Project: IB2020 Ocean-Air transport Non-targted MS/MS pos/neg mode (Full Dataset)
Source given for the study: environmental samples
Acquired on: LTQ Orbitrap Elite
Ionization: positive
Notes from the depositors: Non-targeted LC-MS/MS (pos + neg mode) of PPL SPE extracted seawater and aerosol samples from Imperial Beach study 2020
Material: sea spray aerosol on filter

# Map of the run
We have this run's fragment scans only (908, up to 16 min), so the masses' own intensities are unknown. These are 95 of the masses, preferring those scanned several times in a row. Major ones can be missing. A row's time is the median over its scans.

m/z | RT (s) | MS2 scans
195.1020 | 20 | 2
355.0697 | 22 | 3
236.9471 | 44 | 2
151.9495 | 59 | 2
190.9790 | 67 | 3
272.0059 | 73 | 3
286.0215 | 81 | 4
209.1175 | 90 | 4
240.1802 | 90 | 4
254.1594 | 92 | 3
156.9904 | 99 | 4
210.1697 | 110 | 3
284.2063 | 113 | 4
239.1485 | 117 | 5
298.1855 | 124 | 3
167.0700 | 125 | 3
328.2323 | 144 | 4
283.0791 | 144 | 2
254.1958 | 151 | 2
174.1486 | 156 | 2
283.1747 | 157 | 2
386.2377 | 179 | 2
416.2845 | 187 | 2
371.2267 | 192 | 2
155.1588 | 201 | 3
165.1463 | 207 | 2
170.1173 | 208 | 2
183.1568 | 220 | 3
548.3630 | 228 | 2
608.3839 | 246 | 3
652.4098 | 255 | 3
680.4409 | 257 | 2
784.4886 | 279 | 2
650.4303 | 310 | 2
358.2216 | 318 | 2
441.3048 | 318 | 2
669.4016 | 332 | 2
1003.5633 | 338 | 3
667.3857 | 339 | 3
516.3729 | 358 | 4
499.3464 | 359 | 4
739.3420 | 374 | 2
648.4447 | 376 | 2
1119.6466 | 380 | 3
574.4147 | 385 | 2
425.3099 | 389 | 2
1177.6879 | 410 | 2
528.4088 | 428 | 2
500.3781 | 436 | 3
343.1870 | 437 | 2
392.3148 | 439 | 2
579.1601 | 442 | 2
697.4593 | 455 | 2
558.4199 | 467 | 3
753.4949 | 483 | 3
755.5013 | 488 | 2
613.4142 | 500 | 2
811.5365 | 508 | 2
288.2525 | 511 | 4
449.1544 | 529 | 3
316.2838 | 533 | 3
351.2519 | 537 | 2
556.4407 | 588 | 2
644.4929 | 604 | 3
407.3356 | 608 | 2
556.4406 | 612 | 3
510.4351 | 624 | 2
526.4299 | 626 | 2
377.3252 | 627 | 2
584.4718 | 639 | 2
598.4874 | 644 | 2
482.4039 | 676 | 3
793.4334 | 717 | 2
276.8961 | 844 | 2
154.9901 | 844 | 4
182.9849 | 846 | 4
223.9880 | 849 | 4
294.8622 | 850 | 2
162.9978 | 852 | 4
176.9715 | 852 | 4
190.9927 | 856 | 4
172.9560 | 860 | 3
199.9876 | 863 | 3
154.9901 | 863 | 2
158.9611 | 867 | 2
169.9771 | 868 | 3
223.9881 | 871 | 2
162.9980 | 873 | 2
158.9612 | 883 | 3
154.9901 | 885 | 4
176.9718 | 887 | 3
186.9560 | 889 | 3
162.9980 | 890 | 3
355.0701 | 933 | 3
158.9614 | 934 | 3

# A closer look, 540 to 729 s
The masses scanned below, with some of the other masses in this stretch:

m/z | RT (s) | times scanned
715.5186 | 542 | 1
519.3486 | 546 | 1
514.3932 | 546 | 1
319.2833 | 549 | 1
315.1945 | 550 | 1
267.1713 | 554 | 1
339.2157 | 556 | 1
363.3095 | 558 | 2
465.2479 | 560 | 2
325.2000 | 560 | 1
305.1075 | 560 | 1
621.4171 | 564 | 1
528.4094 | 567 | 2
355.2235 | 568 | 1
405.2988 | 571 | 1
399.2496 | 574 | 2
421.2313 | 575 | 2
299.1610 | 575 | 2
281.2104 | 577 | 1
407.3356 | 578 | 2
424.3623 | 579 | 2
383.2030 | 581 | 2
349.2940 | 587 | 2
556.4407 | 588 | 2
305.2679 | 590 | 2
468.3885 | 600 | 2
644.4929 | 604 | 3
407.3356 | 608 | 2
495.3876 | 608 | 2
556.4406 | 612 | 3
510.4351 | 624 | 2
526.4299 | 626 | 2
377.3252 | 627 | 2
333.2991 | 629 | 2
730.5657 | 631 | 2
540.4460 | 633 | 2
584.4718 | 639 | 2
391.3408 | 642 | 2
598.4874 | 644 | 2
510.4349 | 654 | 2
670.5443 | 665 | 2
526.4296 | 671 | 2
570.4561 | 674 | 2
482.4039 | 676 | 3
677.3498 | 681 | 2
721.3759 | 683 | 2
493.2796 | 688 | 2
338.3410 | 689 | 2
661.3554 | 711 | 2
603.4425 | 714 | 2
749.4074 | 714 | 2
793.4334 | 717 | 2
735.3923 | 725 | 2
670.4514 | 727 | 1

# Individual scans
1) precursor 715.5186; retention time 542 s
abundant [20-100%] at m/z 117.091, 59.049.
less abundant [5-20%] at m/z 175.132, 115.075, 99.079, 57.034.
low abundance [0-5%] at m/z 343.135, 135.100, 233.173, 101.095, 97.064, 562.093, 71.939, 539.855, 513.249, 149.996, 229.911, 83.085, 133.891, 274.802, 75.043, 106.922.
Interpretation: [M+H]+ of C36H74O13: PPG (12), CC(O)COC(C)COC(C)COC(C)COC(C)COC(C)COC(C)COC(C)COC(C)COC(C)COC(C)COC(C)CO. (p = 0.94). Class: Organooxygen compounds.
Chance of each structure for C36H74O13 [M+H]+: PPG (12), CC(O)COC(C)COC(C)COC(C)COC(C)COC(C)COC(C)COC(C)COC(C)COC(C)COC(C)COC(C)CO 0.94 | something else 0.06
Fragment ions: m/z 233.173 C12H25O4+ | m/z 175.132 C9H19O3+ | m/z 135.100 C6H15O3+ | m/z 117.091 C6H13O2+ | m/z 115.075 C6H11O2+ | m/z 99.079 C6H11O+ | m/z 59.049 C3H7O+ | m/z 57.034 C3H5O+

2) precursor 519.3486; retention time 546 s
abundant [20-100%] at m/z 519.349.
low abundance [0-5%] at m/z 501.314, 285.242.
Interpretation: Ion formula C25H52NaO9+; adduct and structure open. Another ion of the same compound would help confirm this.

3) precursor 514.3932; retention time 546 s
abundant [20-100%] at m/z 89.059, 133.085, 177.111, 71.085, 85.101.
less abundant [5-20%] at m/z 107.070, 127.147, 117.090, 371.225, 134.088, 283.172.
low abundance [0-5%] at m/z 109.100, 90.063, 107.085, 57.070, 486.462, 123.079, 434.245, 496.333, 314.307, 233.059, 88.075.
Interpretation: C25H56NO9+; most likely C25H52O9 as [M+NH4]+. No structure assigned. (p = 0.93). Class: Organooxygen compounds.
Chance of each structure for C25H52O9 [M+NH4]+: CCCCCCCCCOCCOCCOCCOCCOCCOCCOCCOCCO 0.46 | CC(C)CCCCCCOCCOCCOCCOCCOCCOCCOCCOCCO (in silico) 0.03 | something else 0.51
Fragment ions: m/z 371.225 C16H35O9+ | m/z 177.111 C8H17O4+ | m/z 133.085 C6H13O3+ | m/z 127.147 C9H19+ | m/z 117.090 C6H13O2+ | m/z 109.100 C8H13+ | m/z 107.085 C8H11+ | m/z 107.070 C4H11O3+ | m/z 89.059 C4H9O2+ | m/z 85.101 C6H13+ | m/z 71.085 C5H11+ | m/z 57.070 C4H9+

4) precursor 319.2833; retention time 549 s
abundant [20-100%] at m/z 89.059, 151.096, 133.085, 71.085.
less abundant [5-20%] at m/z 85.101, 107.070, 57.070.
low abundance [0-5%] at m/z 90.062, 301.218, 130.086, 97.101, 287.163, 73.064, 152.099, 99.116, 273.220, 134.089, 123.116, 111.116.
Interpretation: Level 2: Triethylene Glycol Monododecyl Ether | C18H38O4 | [M+H]+ | C(CCCCCCCCCC)COCCOCCOCCO Chain, branch and double-bond positions are not determined.
Fragment ions: m/z 151.096 C6H15O4+ | m/z 107.070 C4H11O3+ | m/z 99.116 C7H15+ | m/z 97.101 C7H13+ | m/z 85.101 C6H13+ | m/z 73.064 C4H9O+ | m/z 71.085 C5H11+ | m/z 57.070 C4H9+

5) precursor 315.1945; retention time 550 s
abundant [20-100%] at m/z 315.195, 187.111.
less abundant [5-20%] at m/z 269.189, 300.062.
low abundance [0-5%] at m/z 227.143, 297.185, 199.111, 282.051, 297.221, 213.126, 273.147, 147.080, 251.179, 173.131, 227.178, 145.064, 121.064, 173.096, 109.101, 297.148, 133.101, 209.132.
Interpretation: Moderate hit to 1,4a-dimethyl-9-oxo-7-propan-2-yl-3,4,10,10a-tetrahydro-2H-phenanthrene-1-carboxylic acid, c12ccc(C(C)C)cc1C(=O)CC1C(C)(C(=O)O)CCCC21C; C20H26O3 as [M+H]+. The formula is firmer than the structure. Compound class: Prenol lipids.
Fragment ions: m/z 315.195 C20H27O3+ (precursor) | m/z 273.147 C17H21O3+ | m/z 269.189 C19H25O+ | m/z 251.179 C19H23+ | m/z 227.178 C17H23+ | m/z 227.143 C16H19O+ | m/z 213.126 C15H17O+ | m/z 209.132 C16H17+ | m/z 199.111 C14H15O+ | m/z 187.111 C13H15O+ | m/z 173.131 C13H17+ | m/z 173.096 C12H13O+ | m/z 147.080 C10H11O+ | m/z 145.064 C10H9O+

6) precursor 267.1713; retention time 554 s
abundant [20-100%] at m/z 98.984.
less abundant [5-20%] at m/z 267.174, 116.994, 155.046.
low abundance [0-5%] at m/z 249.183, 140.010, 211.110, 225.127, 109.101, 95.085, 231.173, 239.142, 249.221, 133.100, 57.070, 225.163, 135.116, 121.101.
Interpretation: [M+H]+ of Tributyl phosphate (C12H27O4P); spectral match. CCCCOP(=O)(OCCCC)OCCCC. (Organic acids and derivatives / Organic phosphoric acids and derivatives).
Fragment ions: m/z 267.174 C12H28O4P+ (precursor) | m/z 155.046 C4H12O4P+ | m/z 98.984 H4O4P+ | m/z 57.070 C4H9+

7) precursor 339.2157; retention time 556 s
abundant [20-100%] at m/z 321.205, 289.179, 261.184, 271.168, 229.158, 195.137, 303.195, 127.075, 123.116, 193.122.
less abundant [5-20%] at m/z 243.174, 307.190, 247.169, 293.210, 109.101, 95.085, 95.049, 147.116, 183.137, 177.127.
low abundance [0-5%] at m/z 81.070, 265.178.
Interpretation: Ion formula C19H31O5+; adduct and structure open. (p = 1.00).
Fragment ions: m/z 321.205 C19H29O4+ | m/z 307.190 C18H27O4+ | m/z 303.195 C19H27O3+ | m/z 293.210 C18H29O3+ | m/z 289.179 C18H25O3+ | m/z 271.168 C18H23O2+ | m/z 265.178 C16H25O3+ | m/z 261.184 C17H25O2+ | m/z 247.169 C16H23O2+ | m/z 243.174 C17H23O+ | m/z 229.158 C16H21O+ | m/z 195.137 C12H19O2+ | m/z 193.122 C12H17O2+ | m/z 183.137 C11H19O2+ | m/z 177.127 C12H17O+ | m/z 147.116 C11H15+ | m/z 127.075 C7H11O2+ | m/z 123.116 C9H15+ | m/z 109.101 C8H13+ | m/z 95.085 C7H11+ | m/z 95.049 C6H7O+ | m/z 81.070 C6H9+

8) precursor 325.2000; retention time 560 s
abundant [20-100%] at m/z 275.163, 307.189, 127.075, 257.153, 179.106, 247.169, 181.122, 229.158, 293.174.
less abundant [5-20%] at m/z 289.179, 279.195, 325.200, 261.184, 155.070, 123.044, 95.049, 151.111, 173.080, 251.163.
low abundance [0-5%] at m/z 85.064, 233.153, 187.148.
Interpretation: Ion formula C18H29O5+; adduct and structure open. (p = 1.00).
Fragment ions: m/z 325.200 C18H29O5+ (precursor) | m/z 307.189 C18H27O4+ | m/z 293.174 C17H25O4+ | m/z 289.179 C18H25O3+ | m/z 279.195 C17H27O3+ | m/z 275.163 C17H23O3+ | m/z 261.184 C17H25O2+ | m/z 257.153 C17H21O2+ | m/z 251.163 C15H23O3+ | m/z 247.169 C16H23O2+ | m/z 229.158 C16H21O+ | m/z 181.122 C11H17O2+ | m/z 179.106 C11H15O2+ | m/z 173.080 C8H13O4+ | m/z 155.070 C8H11O3+ | m/z 151.111 C10H15O+ | m/z 127.075 C7H11O2+ | m/z 123.044 C7H7O2+ | m/z 95.049 C6H7O+ | m/z 85.064 C5H9O+

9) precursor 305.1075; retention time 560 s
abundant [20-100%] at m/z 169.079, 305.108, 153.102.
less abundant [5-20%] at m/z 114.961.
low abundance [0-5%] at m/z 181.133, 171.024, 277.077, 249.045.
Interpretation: [M+H]+ of C12H21N2O3PS: diazinon, CCOP(=S)(OCC)Oc1cc(C)nc(C(C)C)n1. (p = 0.93). Class: Carboxylic acids and derivatives.
Chance of each structure for C12H21N2O3PS [M+H]+: diazinon, CCOP(=S)(OCC)Oc1cc(C)nc(C(C)C)n1 0.93 | something else 0.07
Fragment ions: m/z 305.108 C12H22N2O3PS+ (precursor) | m/z 169.079 C8H13N2S+ | m/z 114.961 H4O3PS+

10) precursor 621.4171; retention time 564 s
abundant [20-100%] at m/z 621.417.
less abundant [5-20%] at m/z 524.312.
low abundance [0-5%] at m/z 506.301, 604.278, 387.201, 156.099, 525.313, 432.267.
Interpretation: Ion formula C30H62NaO11+; adduct and structure open. Another ion of the same compound would help confirm this.

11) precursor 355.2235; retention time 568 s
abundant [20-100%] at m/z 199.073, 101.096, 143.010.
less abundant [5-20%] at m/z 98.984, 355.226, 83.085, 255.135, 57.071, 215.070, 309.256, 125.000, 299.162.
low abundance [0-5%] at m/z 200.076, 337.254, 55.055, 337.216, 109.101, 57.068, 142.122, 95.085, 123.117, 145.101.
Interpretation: C16H36O6P+; most likely C16H35O6P as [M+H]+. No structure assigned. (p = 0.97). Class: Organic phosphoric acids and derivatives.
Chance of each structure for C16H35O6P [M+H]+: CCCCOCCOP(=O)(OCCCC)OCCOCCCC (in silico) 0.22 | something else 0.78
Fragment ions: m/z 355.226 C16H36O6P+ (precursor) | m/z 299.162 C12H28O6P+ | m/z 255.135 C10H24O5P+ | m/z 199.073 C6H16O5P+ | m/z 143.010 C2H8O5P+ | m/z 125.000 C2H6O4P+ | m/z 101.096 C6H13O+ | m/z 98.984 H4O4P+ | m/z 83.085 C6H11+ | m/z 57.071 C4H9+

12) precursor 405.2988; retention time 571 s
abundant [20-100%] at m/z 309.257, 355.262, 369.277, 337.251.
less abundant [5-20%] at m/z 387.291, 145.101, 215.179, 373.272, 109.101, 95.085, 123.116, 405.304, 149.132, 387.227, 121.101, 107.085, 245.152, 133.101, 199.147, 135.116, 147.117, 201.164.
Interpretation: C25H40O4, [M+H]+: methyl (3alpha)-3-hydroxy-12-oxocholan-24-oate or an isomer (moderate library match). COC(=O)CCC(C)C1CCC2C3CCC4CC(O)CCC4(C)C3CC(=O)C12C. (Lipids and lipid-like molecules > Steroids and steroid derivatives).
Fragment ions: m/z 373.272 C24H37O3+ | m/z 369.277 C25H37O2+ | m/z 355.262 C24H35O2+ | m/z 337.251 C24H33O+ | m/z 309.257 C23H33+ | m/z 245.152 C16H21O2+ | m/z 215.179 C16H23+ | m/z 201.164 C15H21+ | m/z 199.147 C15H19+ | m/z 149.132 C11H17+ | m/z 147.117 C11H15+ | m/z 145.101 C11H13+ | m/z 135.116 C10H15+ | m/z 133.101 C10H13+ | m/z 121.101 C9H13+ | m/z 109.101 C8H13+ | m/z 107.085 C8H11+ | m/z 95.085 C7H11+

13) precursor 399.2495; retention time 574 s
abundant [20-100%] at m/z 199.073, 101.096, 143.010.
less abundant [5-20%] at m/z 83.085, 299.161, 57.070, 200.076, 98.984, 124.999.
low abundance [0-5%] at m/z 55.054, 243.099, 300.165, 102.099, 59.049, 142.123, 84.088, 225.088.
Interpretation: Level 2: Tri(butoxyethyl)phosphate | C18H39O7P | [M+H]+ | CCCCOCCOP(=O)(OCCOCCCC)OCCOCCCC. (Organic phosphoric acids and derivatives).
Fragment ions: m/z 299.161 C12H28O6P+ | m/z 243.099 C8H20O6P+ | m/z 225.088 C8H18O5P+ | m/z 199.073 C6H16O5P+ | m/z 143.010 C2H8O5P+ | m/z 124.999 C2H6O4P+ | m/z 101.096 C6H13O+ | m/z 98.984 H4O4P+ | m/z 83.085 C6H11+ | m/z 59.049 C3H7O+ | m/z 57.070 C4H9+

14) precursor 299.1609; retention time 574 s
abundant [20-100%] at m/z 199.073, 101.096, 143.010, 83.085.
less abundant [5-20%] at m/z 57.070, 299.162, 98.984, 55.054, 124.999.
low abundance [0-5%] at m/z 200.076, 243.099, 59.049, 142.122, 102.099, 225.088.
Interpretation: Level 2: Bis(2-butoxyethyl) hydrogen phosphate | C12H27O6P | [M+H]+ | CCCCOCCOP(=O)(O)OCCOCCCC.
Fragment ions: m/z 299.162 C12H28O6P+ (precursor) | m/z 243.099 C8H20O6P+ (*OCCOP(=O)(O)OCCOCCCC) | m/z 199.073 C6H16O5P+ (*OP(=O)(O)OCCOCCCC) | m/z 143.010 C2H8O5P+ | m/z 101.096 C6H13O+ (*CCOCCCC) | m/z 98.984 H4O4P+ | m/z 83.085 C6H11+ | m/z 59.049 C3H7O+ | m/z 57.070 C4H9+ (*CCCC) | m/z 55.054 C4H7+

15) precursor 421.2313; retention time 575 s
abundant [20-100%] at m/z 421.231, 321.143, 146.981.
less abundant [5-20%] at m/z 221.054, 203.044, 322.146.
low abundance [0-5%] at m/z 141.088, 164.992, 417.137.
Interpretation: Elutes with scan 13, and the two masses fit one molecule, C18H39O7P, as [M+H]+ there and [M+Na]+ here. That would make the ion C18H39NaO7P+.
Chance of each structure for C18H39O7P [M+Na]+: Tri(butoxyethyl)phosphate, CCCCOCCOP(=O)(OCCOCCCC)OCCOCCCC 0.17 | something else 0.83
Fragment ions: m/z 421.231 C18H39NaO7P+ (precursor) | m/z 321.143 C12H27NaO6P+ | m/z 221.054 C6H15NaO5P+ | m/z 203.044 C6H13NaO4P+ | m/z 146.981 C2H5NaO4P+

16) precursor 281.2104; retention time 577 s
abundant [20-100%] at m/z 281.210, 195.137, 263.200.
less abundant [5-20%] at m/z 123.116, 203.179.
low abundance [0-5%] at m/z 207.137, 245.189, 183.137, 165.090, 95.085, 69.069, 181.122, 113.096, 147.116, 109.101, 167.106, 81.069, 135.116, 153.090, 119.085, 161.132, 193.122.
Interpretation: C17H29O3+; most likely C17H28O3 as [M+H]+. No structure assigned. (p = 0.94).
Fragment ions: m/z 281.210 C17H29O3+ (precursor) | m/z 263.200 C17H27O2+ | m/z 245.189 C17H25O+ | m/z 207.137 C13H19O2+ | m/z 203.179 C15H23+ | m/z 195.137 C12H19O2+ | m/z 183.137 C11H19O2+ | m/z 181.122 C11H17O2+ | m/z 165.090 C10H13O2+ | m/z 123.116 C9H15+ | m/z 113.096 C7H13O+ | m/z 95.085 C7H11+ | m/z 69.069 C5H9+

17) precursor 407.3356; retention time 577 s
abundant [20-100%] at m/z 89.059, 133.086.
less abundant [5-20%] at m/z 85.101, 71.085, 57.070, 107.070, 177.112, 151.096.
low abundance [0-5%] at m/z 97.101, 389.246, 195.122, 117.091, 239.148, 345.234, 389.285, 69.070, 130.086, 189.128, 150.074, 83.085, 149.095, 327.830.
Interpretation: Level 3: C22H46O6 | [M+H]+ | Laureth-5 or isomer | CCCCCCCCCCCCOCCOCCOCCOCCOCCO Branching and double-bond position are not determined by this spectrum. Class: Organooxygen compounds.
Fragment ions: m/z 239.148 C10H23O6+ | m/z 195.122 C8H19O5+ | m/z 151.096 C6H15O4+ | m/z 117.091 C6H13O2+ | m/z 97.101 C7H13+ | m/z 85.101 C6H13+ | m/z 83.085 C6H11+ | m/z 71.085 C5H11+ | m/z 69.070 C5H9+ | m/z 57.070 C4H9+

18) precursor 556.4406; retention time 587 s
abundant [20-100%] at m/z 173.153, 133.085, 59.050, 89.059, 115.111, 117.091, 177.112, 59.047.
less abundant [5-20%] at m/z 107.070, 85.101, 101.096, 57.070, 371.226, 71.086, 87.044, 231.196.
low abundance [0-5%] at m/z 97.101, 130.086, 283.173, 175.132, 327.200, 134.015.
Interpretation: C28H62NO9+; most likely C28H58O9 as [M+NH4]+. No structure assigned. (p = 0.99). Class: Organooxygen compounds.
Fragment ions: m/z 371.226 C16H35O9+ | m/z 177.112 C8H17O4+ | m/z 173.153 C10H21O2+ | m/z 133.085 C6H13O3+ | m/z 117.091 C6H13O2+ | m/z 115.111 C7H15O+ | m/z 107.070 C4H11O3+ | m/z 101.096 C6H13O+ | m/z 97.101 C7H13+ | m/z 89.059 C4H9O2+ | m/z 87.044 C4H7O2+ | m/z 85.101 C6H13+ | m/z 71.086 C5H11+ | m/z 59.050 C3H7O+ | m/z 57.070 C4H9+

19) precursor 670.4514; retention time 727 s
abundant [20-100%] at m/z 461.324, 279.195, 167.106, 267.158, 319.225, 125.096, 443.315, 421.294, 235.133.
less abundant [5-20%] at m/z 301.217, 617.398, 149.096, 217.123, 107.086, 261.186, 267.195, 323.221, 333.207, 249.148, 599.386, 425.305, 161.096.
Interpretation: Small ions: 167.106 C10H15O2+, 149.096 C10H13O+, 125.096 C8H13O+.

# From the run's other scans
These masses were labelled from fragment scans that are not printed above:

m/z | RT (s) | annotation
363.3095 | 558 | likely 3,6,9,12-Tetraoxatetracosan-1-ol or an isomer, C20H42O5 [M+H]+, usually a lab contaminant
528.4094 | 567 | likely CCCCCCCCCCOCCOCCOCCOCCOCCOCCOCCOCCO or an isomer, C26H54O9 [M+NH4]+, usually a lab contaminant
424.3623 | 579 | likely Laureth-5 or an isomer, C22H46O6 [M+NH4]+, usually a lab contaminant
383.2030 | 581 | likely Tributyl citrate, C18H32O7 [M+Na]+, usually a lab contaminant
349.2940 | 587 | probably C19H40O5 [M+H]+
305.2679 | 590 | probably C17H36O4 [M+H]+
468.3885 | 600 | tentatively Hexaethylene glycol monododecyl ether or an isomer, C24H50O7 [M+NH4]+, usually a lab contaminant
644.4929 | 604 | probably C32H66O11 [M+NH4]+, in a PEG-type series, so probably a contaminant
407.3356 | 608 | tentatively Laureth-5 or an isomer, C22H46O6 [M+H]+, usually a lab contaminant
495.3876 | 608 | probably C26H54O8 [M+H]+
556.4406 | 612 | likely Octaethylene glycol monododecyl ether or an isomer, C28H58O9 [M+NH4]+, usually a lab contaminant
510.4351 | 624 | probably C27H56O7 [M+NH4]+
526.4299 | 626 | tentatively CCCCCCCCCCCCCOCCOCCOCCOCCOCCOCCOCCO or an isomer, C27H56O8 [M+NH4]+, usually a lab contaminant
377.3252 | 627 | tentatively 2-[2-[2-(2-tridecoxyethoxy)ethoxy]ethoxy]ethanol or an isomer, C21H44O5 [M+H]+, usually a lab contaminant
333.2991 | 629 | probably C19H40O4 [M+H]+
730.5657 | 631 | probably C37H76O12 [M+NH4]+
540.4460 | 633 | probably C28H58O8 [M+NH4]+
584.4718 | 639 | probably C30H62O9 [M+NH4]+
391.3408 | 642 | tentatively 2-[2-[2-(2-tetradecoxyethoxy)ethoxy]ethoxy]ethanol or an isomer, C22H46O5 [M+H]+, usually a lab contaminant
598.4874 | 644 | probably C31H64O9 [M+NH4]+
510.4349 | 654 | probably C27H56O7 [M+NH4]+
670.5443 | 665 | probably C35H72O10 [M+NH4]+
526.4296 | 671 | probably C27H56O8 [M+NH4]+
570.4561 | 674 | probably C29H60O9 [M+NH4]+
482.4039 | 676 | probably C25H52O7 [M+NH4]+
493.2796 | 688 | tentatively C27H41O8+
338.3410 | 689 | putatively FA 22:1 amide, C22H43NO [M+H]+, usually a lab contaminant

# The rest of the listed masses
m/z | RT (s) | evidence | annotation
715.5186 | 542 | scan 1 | PPG (12), C36H74O13 [M+H]+, usually a lab contaminant
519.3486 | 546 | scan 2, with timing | probably [M+Na]+ of the molecule that gives 514.3932 (C25H52O9)
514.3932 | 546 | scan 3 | probably C25H52O9 [M+NH4]+
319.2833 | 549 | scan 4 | putatively Triethylene Glycol Monododecyl Ether or an isomer, C18H38O4 [M+H]+, usually a lab contaminant
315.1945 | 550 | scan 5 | tentatively 1,4a-dimethyl-9-oxo-7-propan-2-yl-3,4,10,10a-tetrahydro-2H-phenanthrene-1-carboxylic acid or an isomer, C20H26O3 [M+H]+
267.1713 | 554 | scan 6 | putatively Tributyl phosphate, C12H27O4P [M+H]+, usually a lab contaminant
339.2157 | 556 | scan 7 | C19H31O5+
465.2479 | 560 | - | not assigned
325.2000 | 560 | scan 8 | C18H29O5+
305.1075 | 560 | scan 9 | diazinon, C12H21N2O3PS [M+H]+
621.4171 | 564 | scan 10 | probably C30H62NaO11+
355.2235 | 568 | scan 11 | probably C16H35O6P [M+H]+
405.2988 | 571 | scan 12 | tentatively methyl (3alpha)-3-hydroxy-12-oxocholan-24-oate or an isomer, C25H40O4 [M+H]+
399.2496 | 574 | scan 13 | putatively Tri(butoxyethyl)phosphate, C18H39O7P [M+H]+, usually a lab contaminant
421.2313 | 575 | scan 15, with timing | probably [M+Na]+ of the molecule that gives 399.2496 (putatively Tri(butoxyethyl)phosphate), usually a lab contaminant
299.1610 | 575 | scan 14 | putatively Bis(2-butoxyethyl) hydrogen phosphate, C12H27O6P [M+H]+, usually a lab contaminant
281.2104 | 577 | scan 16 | probably C17H28O3 [M+H]+
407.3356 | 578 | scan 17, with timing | probably [M+H]+ of the molecule that gives 424.3623 (likely Laureth-5 or an isomer), usually a lab contaminant
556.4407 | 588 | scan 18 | probably C28H58O9 [M+NH4]+, in a PEG-type series, so probably a contaminant
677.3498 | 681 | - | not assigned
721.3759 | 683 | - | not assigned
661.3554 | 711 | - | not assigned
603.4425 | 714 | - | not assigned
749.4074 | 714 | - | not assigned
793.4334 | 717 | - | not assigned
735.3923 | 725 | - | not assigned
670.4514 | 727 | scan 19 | not assigned

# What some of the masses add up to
- At 546 s, 2 masses probably come from one molecule, C25H52O9: 514.3932 [M+NH4]+ and 519.3486 [M+Na]+.
- At 574 s, 2 masses probably come from one molecule, putatively Tri(butoxyethyl)phosphate (C18H39O7P), usually a lab contaminant: 399.2496 [M+H]+ and 421.2313 [M+Na]+.
- At 579 s, 2 masses probably come from one molecule, likely Laureth-5 or an isomer (C22H46O6), usually a lab contaminant: 424.3623 [M+NH4]+ and 407.3356 [M+H]+.